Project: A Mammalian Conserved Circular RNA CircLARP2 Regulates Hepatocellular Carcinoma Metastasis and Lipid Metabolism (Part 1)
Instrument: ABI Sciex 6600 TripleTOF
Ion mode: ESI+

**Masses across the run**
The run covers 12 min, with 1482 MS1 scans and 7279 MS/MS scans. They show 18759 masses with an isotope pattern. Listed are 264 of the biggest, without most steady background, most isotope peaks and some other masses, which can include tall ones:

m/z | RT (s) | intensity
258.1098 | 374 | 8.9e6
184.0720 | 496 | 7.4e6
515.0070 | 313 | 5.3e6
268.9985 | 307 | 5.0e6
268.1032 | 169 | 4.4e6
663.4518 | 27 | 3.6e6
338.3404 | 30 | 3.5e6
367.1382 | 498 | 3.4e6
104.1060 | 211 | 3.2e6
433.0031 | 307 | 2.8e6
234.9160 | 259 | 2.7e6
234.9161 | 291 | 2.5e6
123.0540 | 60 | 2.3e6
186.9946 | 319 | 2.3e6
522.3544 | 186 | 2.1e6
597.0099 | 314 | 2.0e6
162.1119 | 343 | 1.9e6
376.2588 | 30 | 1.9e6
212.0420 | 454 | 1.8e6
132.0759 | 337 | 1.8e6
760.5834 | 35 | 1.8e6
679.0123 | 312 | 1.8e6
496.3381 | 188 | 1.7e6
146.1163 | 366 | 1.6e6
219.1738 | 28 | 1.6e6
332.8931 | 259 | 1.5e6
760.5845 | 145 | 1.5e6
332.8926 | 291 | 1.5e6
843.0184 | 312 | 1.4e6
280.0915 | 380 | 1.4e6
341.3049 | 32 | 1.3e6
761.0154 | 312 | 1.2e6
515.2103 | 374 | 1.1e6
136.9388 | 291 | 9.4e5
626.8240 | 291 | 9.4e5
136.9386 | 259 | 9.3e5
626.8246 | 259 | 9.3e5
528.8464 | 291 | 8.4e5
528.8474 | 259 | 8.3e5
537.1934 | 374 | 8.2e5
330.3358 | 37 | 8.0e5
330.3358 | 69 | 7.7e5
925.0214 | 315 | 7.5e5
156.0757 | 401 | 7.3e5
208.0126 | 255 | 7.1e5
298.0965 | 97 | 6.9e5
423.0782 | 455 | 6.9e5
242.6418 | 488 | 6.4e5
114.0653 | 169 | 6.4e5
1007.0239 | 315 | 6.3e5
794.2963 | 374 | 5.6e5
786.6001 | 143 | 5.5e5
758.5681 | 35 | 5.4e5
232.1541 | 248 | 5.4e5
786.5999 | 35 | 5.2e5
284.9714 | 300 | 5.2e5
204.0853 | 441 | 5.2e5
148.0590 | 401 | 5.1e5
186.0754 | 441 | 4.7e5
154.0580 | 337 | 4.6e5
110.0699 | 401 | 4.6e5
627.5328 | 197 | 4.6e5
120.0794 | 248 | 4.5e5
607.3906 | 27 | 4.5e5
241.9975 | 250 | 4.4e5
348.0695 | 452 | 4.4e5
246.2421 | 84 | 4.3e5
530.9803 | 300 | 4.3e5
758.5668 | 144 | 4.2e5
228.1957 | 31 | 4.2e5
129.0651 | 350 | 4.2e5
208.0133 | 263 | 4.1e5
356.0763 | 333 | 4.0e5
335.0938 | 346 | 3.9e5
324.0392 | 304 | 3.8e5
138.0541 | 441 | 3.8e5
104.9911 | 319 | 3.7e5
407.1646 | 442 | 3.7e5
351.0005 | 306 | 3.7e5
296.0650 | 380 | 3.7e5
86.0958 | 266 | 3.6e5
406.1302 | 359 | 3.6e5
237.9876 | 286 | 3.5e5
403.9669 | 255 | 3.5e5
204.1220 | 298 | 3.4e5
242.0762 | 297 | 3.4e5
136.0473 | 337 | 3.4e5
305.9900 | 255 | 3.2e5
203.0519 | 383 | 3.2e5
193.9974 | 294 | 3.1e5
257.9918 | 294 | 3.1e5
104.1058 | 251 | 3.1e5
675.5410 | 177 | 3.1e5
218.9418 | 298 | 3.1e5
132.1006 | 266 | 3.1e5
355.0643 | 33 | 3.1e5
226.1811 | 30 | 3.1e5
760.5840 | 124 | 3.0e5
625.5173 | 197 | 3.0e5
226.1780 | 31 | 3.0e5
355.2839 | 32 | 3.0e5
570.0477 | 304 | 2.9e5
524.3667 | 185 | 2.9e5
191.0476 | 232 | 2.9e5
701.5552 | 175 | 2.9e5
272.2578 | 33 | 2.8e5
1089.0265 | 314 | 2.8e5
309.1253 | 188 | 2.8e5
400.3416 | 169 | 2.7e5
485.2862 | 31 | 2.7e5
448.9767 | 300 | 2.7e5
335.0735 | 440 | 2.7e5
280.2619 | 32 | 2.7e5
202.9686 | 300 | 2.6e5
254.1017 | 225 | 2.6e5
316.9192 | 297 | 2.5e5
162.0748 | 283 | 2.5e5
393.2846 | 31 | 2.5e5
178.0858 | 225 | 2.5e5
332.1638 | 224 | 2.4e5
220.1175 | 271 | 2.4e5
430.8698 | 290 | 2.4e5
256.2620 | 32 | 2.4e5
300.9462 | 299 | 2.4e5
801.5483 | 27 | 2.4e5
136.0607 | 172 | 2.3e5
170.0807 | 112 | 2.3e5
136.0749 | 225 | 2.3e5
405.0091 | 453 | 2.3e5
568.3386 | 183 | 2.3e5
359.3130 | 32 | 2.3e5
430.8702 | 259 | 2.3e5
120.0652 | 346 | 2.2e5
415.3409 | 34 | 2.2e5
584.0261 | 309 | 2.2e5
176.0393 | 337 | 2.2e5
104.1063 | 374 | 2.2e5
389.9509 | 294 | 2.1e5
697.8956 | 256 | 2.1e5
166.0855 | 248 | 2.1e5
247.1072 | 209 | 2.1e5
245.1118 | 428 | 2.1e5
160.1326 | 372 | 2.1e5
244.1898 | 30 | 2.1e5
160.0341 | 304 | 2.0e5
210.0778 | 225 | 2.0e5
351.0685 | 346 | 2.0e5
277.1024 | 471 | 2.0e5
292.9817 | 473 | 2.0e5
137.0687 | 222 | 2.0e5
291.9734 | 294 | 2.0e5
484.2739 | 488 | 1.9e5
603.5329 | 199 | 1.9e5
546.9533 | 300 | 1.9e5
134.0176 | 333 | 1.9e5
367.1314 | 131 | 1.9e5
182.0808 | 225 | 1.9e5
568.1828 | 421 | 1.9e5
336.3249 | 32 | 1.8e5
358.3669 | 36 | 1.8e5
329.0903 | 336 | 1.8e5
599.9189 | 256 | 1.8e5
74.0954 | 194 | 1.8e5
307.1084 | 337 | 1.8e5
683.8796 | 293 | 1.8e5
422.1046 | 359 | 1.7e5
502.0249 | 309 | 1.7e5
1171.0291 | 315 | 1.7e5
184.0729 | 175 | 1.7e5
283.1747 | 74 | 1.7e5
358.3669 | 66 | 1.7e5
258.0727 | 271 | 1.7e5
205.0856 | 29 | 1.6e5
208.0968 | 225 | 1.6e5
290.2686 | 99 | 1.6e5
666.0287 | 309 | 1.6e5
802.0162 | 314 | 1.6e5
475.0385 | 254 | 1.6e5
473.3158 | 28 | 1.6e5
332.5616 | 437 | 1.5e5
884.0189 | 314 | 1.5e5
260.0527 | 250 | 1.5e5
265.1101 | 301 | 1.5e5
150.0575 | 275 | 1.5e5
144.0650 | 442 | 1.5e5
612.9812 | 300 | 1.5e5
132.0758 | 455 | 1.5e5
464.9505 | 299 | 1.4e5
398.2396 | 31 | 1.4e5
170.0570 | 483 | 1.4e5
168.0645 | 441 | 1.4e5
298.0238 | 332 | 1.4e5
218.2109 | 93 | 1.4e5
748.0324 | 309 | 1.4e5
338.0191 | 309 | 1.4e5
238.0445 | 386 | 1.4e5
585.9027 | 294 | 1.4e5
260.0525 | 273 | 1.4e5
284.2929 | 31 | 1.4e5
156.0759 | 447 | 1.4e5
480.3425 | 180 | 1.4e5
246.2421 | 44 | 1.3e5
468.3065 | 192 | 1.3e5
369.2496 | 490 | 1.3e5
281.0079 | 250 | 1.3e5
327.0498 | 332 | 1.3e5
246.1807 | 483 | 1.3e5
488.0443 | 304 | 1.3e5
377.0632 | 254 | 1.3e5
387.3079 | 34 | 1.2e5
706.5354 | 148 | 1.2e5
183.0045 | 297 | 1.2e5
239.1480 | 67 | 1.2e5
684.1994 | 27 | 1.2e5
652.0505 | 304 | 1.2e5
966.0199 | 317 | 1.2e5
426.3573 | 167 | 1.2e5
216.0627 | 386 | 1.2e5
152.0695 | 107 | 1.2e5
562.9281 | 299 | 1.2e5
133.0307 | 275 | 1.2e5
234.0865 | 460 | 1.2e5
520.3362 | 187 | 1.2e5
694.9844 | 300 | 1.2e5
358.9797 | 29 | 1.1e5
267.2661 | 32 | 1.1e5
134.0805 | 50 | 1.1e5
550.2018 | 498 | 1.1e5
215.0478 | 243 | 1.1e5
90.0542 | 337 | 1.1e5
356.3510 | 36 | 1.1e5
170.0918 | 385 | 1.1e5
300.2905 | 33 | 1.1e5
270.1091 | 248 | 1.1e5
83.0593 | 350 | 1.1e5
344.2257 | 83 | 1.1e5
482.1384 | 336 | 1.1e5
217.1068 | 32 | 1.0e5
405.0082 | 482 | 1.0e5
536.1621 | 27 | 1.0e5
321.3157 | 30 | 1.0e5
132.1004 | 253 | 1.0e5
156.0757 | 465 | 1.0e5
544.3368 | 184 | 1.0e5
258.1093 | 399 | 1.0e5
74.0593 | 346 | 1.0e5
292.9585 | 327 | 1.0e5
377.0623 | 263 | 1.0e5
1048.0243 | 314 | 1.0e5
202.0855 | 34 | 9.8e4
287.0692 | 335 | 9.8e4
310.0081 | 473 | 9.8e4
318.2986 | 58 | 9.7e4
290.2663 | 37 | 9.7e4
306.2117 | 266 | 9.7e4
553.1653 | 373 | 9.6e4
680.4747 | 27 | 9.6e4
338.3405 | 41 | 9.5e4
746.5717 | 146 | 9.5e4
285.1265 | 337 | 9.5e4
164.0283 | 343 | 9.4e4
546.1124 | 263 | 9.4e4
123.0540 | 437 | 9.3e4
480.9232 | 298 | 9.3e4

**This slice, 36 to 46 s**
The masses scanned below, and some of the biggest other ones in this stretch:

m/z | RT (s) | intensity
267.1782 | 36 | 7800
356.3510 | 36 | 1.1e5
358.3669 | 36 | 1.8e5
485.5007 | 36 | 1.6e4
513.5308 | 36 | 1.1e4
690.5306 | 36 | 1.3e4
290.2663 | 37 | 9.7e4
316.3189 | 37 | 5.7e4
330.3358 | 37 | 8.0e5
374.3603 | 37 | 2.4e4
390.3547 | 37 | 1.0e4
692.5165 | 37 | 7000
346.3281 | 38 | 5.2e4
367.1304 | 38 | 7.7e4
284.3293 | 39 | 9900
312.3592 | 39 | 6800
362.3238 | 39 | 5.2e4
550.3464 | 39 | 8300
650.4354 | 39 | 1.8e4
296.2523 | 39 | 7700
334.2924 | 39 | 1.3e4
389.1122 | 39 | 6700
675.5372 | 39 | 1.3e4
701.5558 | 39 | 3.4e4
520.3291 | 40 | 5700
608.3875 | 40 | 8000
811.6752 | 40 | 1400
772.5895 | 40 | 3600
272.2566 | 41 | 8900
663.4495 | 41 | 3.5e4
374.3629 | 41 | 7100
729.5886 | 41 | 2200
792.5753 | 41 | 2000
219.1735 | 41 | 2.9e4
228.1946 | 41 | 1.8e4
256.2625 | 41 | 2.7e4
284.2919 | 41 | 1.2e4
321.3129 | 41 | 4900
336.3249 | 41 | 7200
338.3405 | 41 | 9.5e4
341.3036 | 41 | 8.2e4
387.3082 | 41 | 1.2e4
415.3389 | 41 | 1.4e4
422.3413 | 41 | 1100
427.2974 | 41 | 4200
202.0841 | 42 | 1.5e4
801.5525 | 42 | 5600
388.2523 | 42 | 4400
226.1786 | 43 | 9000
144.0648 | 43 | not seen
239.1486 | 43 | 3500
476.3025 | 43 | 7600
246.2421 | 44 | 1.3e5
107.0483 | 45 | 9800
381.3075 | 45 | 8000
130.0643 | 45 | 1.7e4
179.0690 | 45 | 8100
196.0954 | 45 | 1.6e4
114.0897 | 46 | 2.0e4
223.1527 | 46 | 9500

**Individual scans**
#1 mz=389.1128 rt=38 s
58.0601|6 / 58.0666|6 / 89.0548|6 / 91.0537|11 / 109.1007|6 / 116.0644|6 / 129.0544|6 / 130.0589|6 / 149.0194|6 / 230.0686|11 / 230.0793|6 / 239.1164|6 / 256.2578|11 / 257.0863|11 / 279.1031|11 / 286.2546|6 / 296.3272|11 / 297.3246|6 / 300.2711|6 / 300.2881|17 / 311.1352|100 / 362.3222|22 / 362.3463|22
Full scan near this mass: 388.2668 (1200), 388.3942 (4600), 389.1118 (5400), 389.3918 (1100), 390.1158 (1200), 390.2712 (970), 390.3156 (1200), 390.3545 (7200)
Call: Tentatively COC(=O)C(NC(=O)Cc1ccccc1)C1NC(C(=O)O)C(C)(C)S1 (C17H22N2O5S, [M+Na]+). (p = 0.62) Likely class: Carboxylic acids and derivatives. This ion alone may not settle the call.

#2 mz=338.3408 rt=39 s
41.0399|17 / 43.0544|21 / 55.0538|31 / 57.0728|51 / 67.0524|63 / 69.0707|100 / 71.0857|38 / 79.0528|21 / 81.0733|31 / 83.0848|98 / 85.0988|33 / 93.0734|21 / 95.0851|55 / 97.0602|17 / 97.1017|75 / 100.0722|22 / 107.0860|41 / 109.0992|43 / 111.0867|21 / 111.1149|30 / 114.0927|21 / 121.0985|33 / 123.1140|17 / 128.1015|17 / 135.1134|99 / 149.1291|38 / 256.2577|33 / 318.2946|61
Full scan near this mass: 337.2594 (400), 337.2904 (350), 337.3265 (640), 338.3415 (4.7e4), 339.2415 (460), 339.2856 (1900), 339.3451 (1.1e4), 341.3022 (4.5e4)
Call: Ion formula C22H44NO+; adduct and structure open. A better scan would help confirm this. Much of the strong signal is not assigned to this ion.

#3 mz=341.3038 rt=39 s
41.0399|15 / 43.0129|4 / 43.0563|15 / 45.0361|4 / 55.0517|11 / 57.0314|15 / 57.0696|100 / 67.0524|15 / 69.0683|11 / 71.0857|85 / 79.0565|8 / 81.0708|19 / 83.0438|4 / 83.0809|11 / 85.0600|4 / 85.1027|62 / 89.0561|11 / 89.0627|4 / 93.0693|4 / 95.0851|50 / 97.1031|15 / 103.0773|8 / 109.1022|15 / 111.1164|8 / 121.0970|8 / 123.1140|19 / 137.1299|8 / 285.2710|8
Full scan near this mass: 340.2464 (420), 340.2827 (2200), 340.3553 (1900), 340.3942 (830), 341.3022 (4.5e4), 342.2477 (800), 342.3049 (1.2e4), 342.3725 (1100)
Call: Fragments with one fitting formula: 109.1022 C8H13+, 81.0708 C6H9+, 71.0857 C5H11+, 57.0696 C4H9+, 41.0399 C3H5+.

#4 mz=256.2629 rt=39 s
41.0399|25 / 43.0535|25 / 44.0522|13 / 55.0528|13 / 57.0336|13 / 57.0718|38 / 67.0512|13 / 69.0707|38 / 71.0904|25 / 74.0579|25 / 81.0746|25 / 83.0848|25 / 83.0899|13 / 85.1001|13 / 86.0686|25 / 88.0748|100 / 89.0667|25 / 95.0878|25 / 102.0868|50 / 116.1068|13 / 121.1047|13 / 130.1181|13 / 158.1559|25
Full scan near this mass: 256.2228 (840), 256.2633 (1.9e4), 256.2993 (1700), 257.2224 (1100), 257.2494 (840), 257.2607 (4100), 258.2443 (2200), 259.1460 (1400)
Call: Fragments with one fitting formula: 88.0748 C4H10NO+, 83.0848 C6H11+, 69.0707 C5H9+, 43.0535 C3H7+, 41.0399 C3H5+.

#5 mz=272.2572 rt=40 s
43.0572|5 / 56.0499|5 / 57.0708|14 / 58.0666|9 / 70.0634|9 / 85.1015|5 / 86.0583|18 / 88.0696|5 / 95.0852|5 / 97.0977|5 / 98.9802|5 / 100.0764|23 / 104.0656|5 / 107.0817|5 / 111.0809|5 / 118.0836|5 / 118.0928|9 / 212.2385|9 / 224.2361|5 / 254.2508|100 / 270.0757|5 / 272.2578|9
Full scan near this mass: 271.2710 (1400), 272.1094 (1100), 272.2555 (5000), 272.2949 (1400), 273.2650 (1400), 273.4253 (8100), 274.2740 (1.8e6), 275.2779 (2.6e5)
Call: Best ion formula, uncertain: C16H34NO2+. A better scan would help confirm this. Much of the strong signal is not assigned to this ion.

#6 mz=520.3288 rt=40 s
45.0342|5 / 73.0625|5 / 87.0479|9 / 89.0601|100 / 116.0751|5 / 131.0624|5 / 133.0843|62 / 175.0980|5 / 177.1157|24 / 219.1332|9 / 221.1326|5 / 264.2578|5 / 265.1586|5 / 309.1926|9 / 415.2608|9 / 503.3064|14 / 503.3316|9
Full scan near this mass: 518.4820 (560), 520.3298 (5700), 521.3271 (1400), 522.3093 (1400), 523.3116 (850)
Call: Ion formula C22H50NO12+; adduct and structure open. (p = 0.98) Likely class: Organooxygen compounds.

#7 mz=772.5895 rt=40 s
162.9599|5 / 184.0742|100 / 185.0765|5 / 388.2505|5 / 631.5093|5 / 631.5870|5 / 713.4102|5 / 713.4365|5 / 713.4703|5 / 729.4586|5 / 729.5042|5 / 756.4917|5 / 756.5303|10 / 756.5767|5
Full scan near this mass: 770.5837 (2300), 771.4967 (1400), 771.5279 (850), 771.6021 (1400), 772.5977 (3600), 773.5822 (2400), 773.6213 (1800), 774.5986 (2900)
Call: C43H83NO8P+; most likely C43H82NO8P as [M+H]+. No structure assigned. A better scan would help confirm this. (p = 0.92)

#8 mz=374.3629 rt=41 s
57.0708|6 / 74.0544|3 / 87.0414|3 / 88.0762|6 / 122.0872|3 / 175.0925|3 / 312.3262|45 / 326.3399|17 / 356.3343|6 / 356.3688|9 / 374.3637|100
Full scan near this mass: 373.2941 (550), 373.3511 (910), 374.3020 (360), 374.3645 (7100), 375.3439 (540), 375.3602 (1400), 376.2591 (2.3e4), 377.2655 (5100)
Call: C22H48NO3+; most likely C22H47NO3 as [M+H]+. No structure assigned. A better scan would help confirm this. (p = 0.90).
Ranked candidates for C22H47NO3 [M+H]+:
- 2-[hexadecyl-[2-(2-hydroxyethoxy)ethyl]amino]ethanol, CCCCCCCCCCCCCCCCN(CCO)CCOCCO 37%
- none of these 63%

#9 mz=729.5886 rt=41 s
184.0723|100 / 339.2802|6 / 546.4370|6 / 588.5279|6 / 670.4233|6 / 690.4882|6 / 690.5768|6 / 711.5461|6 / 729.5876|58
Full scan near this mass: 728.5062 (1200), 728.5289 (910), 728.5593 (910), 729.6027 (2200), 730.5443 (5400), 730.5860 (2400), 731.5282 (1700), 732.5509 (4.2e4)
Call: Lipid: SM 36:2;O2 (C41H81N2O6P, [M+H]+).

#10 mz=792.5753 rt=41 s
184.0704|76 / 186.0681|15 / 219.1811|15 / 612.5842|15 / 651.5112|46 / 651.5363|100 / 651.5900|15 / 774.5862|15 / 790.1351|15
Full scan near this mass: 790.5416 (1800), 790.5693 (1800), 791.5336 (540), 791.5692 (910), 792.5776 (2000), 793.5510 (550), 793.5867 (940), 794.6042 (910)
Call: Assigned product ions: 651.5900 C41H79O5+, 651.5112 C39H72O5P+. Best ion formula, uncertain: C42H83NO10P+.

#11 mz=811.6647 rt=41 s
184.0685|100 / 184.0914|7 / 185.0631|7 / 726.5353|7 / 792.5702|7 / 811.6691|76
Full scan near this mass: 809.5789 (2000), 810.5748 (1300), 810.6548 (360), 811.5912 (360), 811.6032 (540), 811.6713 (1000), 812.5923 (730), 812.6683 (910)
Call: Best ion formula, uncertain: C47H92N2O6P+.

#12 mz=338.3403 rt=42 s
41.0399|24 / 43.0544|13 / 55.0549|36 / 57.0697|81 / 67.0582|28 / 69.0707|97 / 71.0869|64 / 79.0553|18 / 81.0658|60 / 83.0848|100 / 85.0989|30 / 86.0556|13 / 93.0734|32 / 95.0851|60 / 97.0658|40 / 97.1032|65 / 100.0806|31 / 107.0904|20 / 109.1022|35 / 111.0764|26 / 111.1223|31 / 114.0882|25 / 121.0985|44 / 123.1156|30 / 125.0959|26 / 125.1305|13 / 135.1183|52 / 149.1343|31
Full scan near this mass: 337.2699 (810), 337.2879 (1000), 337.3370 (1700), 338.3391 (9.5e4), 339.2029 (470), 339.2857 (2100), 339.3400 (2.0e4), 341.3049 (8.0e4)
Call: Best ion formula, uncertain: C22H44NO+. (p = 0.80)

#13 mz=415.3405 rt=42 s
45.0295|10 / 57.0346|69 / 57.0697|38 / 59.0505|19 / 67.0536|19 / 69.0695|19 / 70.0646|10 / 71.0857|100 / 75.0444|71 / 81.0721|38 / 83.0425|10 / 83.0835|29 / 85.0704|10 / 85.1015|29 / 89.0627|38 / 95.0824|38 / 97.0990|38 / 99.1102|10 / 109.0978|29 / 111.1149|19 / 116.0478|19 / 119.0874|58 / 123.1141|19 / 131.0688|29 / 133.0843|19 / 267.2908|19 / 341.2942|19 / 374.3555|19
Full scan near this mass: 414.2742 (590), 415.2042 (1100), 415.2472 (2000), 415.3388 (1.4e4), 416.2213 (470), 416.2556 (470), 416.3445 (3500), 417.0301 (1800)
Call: Best ion formula, uncertain: C24H47O5+. This spectrum alone may not be enough to confirm it. (p = 0.78)

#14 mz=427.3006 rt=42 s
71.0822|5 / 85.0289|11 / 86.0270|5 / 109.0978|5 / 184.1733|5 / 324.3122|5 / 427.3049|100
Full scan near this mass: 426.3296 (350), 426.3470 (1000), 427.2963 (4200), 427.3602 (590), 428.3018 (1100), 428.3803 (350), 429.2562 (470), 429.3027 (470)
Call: Tentatively 2-hexadecoxy-6-(hydroxymethyl)oxane-3,4,5-triol, CCCCCCCCCCCCCCCCOC1OC(CO)C(O)C(O)C1O or a related isomer (C22H44O6, [M+Na]+).

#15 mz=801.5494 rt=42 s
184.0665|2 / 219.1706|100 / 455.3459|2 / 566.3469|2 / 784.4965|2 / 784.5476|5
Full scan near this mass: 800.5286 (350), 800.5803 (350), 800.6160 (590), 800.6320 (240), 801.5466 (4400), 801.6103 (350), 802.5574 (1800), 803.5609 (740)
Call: Tentatively Irganox 3114, CC(C)(C)c1cc(Cn2c(=O)n(Cc3cc(C(C)(C)C)c(O)c(C(C)(C)C)c3)c(=O)n(Cc3cc(C(C)(C)C)c(O)c(C(C)(C)C)c3)c2=O)cc(C(C)(C)C)c1O or a related isomer (C48H69N3O6, [M+NH4]+). (p = 0.51).
Ranked candidates for C48H69N3O6 [M+NH4]+:
- Irganox 3114, CC(C)(C)c1cc(Cn2c(=O)n(Cc3cc(C(C)(C)C)c(O)c(C(C)(C)C)c3)c(=O)n(Cc3cc(C(C)(C)C)c(O)c(C(C)(C)C)c3)c2=O)cc(C(C)(C)C)c1O 44%
- none of these 56%

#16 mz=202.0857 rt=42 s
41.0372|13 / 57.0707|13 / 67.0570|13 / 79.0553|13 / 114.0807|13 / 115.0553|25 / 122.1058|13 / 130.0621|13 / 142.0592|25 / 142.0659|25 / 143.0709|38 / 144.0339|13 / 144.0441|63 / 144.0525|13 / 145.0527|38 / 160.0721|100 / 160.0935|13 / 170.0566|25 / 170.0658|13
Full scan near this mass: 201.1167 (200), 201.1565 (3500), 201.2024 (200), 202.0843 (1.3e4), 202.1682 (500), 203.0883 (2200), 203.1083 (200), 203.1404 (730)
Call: Best ion formula, uncertain: C12H12NO2+. A better scan would help confirm this. Much of the strong signal is not assigned to this ion.

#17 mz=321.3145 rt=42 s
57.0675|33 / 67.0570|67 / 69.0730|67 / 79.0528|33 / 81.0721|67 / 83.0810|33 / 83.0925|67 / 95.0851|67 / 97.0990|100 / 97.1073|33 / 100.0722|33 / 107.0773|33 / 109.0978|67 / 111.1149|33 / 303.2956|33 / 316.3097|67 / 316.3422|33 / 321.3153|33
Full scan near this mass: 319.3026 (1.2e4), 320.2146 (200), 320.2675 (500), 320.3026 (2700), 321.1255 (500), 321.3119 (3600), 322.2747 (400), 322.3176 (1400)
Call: Ion formula C22H41O+; adduct and structure open. A better scan would help confirm this. Much of the strong signal is not assigned to this ion.

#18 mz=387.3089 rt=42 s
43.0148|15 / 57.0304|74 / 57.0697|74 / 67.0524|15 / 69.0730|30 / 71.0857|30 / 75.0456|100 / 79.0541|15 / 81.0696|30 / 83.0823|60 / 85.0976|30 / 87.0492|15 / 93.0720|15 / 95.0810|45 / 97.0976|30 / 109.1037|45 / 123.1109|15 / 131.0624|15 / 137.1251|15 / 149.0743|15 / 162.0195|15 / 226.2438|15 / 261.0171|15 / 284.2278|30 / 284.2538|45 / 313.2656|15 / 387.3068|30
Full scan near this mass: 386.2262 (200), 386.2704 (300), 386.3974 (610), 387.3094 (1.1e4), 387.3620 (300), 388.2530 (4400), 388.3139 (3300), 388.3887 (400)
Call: Best ion formula, uncertain: C22H43O5+. This spectrum alone may not be enough to confirm it. Much of the strong signal is not assigned to this ion.

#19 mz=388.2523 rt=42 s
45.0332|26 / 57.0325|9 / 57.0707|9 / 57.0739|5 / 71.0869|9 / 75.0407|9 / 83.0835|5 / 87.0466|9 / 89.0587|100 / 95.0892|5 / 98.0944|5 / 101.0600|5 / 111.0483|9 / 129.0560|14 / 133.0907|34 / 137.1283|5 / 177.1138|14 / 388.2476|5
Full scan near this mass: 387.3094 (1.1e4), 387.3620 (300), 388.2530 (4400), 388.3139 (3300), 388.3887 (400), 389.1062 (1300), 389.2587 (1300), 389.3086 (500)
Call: Fragment formulas: 89.0587 C4H9O2+, 57.0707 C4H9+, 57.0325 C3H5O+, 45.0332 C2H5O+. [M+NH4]+ of C16H34O9, probably Octaethylene glycol, OCCOCCOCCOCCOCCOCCOCCOCCO. (p = 0.83). Likely class: Organooxygen compounds.
Ranked candidates for C16H34O9 [M+NH4]+:
- Octaethylene glycol, OCCOCCOCCOCCOCCOCCOCCOCCO 83%
- none of these 17%

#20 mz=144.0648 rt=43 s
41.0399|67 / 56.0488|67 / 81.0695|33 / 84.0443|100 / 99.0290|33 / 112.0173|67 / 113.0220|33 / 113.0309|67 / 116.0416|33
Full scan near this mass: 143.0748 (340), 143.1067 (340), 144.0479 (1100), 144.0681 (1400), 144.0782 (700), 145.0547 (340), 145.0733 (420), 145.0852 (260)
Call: [M+H]+ of C6H9NO3, probably Methyl L-pyroglutamate, COC(=O)C1CCC(O)=N1. (p = 0.72).
Ranked candidates for C6H9NO3 [M+H]+:
- Methyl L-pyroglutamate, COC(=O)C1CCC(O)=N1 72%
- none of these 28%

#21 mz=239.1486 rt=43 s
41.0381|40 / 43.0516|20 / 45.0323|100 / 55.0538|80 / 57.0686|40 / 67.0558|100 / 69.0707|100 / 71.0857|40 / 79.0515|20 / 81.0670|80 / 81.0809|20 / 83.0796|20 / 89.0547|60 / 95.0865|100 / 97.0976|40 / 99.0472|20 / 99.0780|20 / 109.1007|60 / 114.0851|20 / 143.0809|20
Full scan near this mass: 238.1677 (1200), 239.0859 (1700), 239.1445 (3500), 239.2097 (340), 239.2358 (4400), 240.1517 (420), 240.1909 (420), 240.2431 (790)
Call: [M+H]+ of C10H22O6, probably pentaethylene glycol, OCCOCCOCCOCCOCCO. (p = 0.70). Likely class: Organooxygen compounds. A better scan would help confirm this.
Ranked candidates for C10H22O6 [M+H]+:
- pentaethylene glycol, OCCOCCOCCOCCOCCO 70%
- none of these 30%

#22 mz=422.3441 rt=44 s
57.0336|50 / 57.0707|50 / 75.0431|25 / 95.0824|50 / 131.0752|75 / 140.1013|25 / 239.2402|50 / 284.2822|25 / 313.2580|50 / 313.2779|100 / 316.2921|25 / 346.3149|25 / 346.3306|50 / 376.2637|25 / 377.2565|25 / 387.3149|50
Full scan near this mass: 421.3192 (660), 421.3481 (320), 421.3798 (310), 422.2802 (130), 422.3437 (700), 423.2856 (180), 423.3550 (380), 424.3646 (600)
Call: Comes out with scan 14, and together they fit one molecule, C22H44O6, as [M+Na]+ there and [M+NH4]+ here. Going by this scan only: Ranked ion formulas (unconfirmed): C26H48NOS+ 0.26. Fragments with one fitting formula: 75.0431 C3H7O2+, 57.0707 C4H9+, 57.0336 C3H5O+.

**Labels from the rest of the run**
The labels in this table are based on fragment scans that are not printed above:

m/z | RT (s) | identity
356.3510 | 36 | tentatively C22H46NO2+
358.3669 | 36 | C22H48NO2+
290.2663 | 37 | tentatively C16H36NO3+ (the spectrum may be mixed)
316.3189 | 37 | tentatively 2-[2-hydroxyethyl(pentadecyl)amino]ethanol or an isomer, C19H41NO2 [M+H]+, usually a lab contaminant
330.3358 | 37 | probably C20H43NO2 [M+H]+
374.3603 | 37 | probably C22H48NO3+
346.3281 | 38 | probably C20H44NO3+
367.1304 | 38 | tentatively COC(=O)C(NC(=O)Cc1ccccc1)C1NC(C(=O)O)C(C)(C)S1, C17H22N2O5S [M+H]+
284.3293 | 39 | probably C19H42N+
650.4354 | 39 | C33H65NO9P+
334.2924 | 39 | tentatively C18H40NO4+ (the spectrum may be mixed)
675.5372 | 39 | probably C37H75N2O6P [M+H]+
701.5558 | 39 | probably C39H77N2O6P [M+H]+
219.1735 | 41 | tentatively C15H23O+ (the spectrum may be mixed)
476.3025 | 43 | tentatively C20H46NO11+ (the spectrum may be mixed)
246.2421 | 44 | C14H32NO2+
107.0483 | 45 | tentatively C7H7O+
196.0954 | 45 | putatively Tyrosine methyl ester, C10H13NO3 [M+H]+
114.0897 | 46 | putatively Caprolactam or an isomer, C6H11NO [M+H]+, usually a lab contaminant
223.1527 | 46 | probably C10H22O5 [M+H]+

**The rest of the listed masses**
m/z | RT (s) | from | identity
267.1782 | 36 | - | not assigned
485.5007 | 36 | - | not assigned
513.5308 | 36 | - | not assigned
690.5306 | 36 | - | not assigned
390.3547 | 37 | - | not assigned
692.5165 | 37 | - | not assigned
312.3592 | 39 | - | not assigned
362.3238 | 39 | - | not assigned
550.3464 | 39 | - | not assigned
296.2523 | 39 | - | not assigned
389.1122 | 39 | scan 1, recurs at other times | tentatively COC(=O)C(NC(=O)Cc1ccccc1)C1NC(C(=O)O)C(C)(C)S1, C17H22N2O5S [M+Na]+ (perhaps background, or a peak's tail)
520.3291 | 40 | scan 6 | C22H50NO12+
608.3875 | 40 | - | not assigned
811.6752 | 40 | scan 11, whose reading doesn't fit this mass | not assigned
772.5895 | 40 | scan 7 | probably C43H82NO8P [M+H]+
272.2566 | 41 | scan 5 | tentatively C16H34NO2+ (the spectrum may be mixed)
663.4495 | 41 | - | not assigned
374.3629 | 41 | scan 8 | probably C22H47NO3 [M+H]+
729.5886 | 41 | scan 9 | SM 36:2;O2, C41H81N2O6P [M+H]+
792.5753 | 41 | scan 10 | tentatively C42H83NO10P+
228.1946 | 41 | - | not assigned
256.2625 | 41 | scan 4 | not assigned
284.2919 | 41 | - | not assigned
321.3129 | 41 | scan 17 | probably C22H41O+ (the spectrum may be mixed)
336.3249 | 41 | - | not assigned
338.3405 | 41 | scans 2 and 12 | probably C22H44NO+ (the spectrum may be mixed)
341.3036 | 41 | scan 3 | not assigned
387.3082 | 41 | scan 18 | tentatively C22H43O5+ (the spectrum may be mixed)
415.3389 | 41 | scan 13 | tentatively C24H47O5+
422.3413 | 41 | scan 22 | not assigned
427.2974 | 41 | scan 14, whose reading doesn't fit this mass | not assigned
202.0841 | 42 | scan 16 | tentatively C12H12NO2+ (the spectrum may be mixed)
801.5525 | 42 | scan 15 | tentatively Irganox 3114 or an isomer, C48H69N3O6 [M+NH4]+, usually a lab contaminant
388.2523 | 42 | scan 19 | likely Octaethylene glycol, C16H34O9 [M+NH4]+, usually a lab contaminant
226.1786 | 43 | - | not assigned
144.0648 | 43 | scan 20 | likely Methyl L-pyroglutamate, C6H9NO3 [M+H]+ (not in the survey scan, so doubtful)
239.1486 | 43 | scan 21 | likely pentaethylene glycol, C10H22O6 [M+H]+, usually a lab contaminant
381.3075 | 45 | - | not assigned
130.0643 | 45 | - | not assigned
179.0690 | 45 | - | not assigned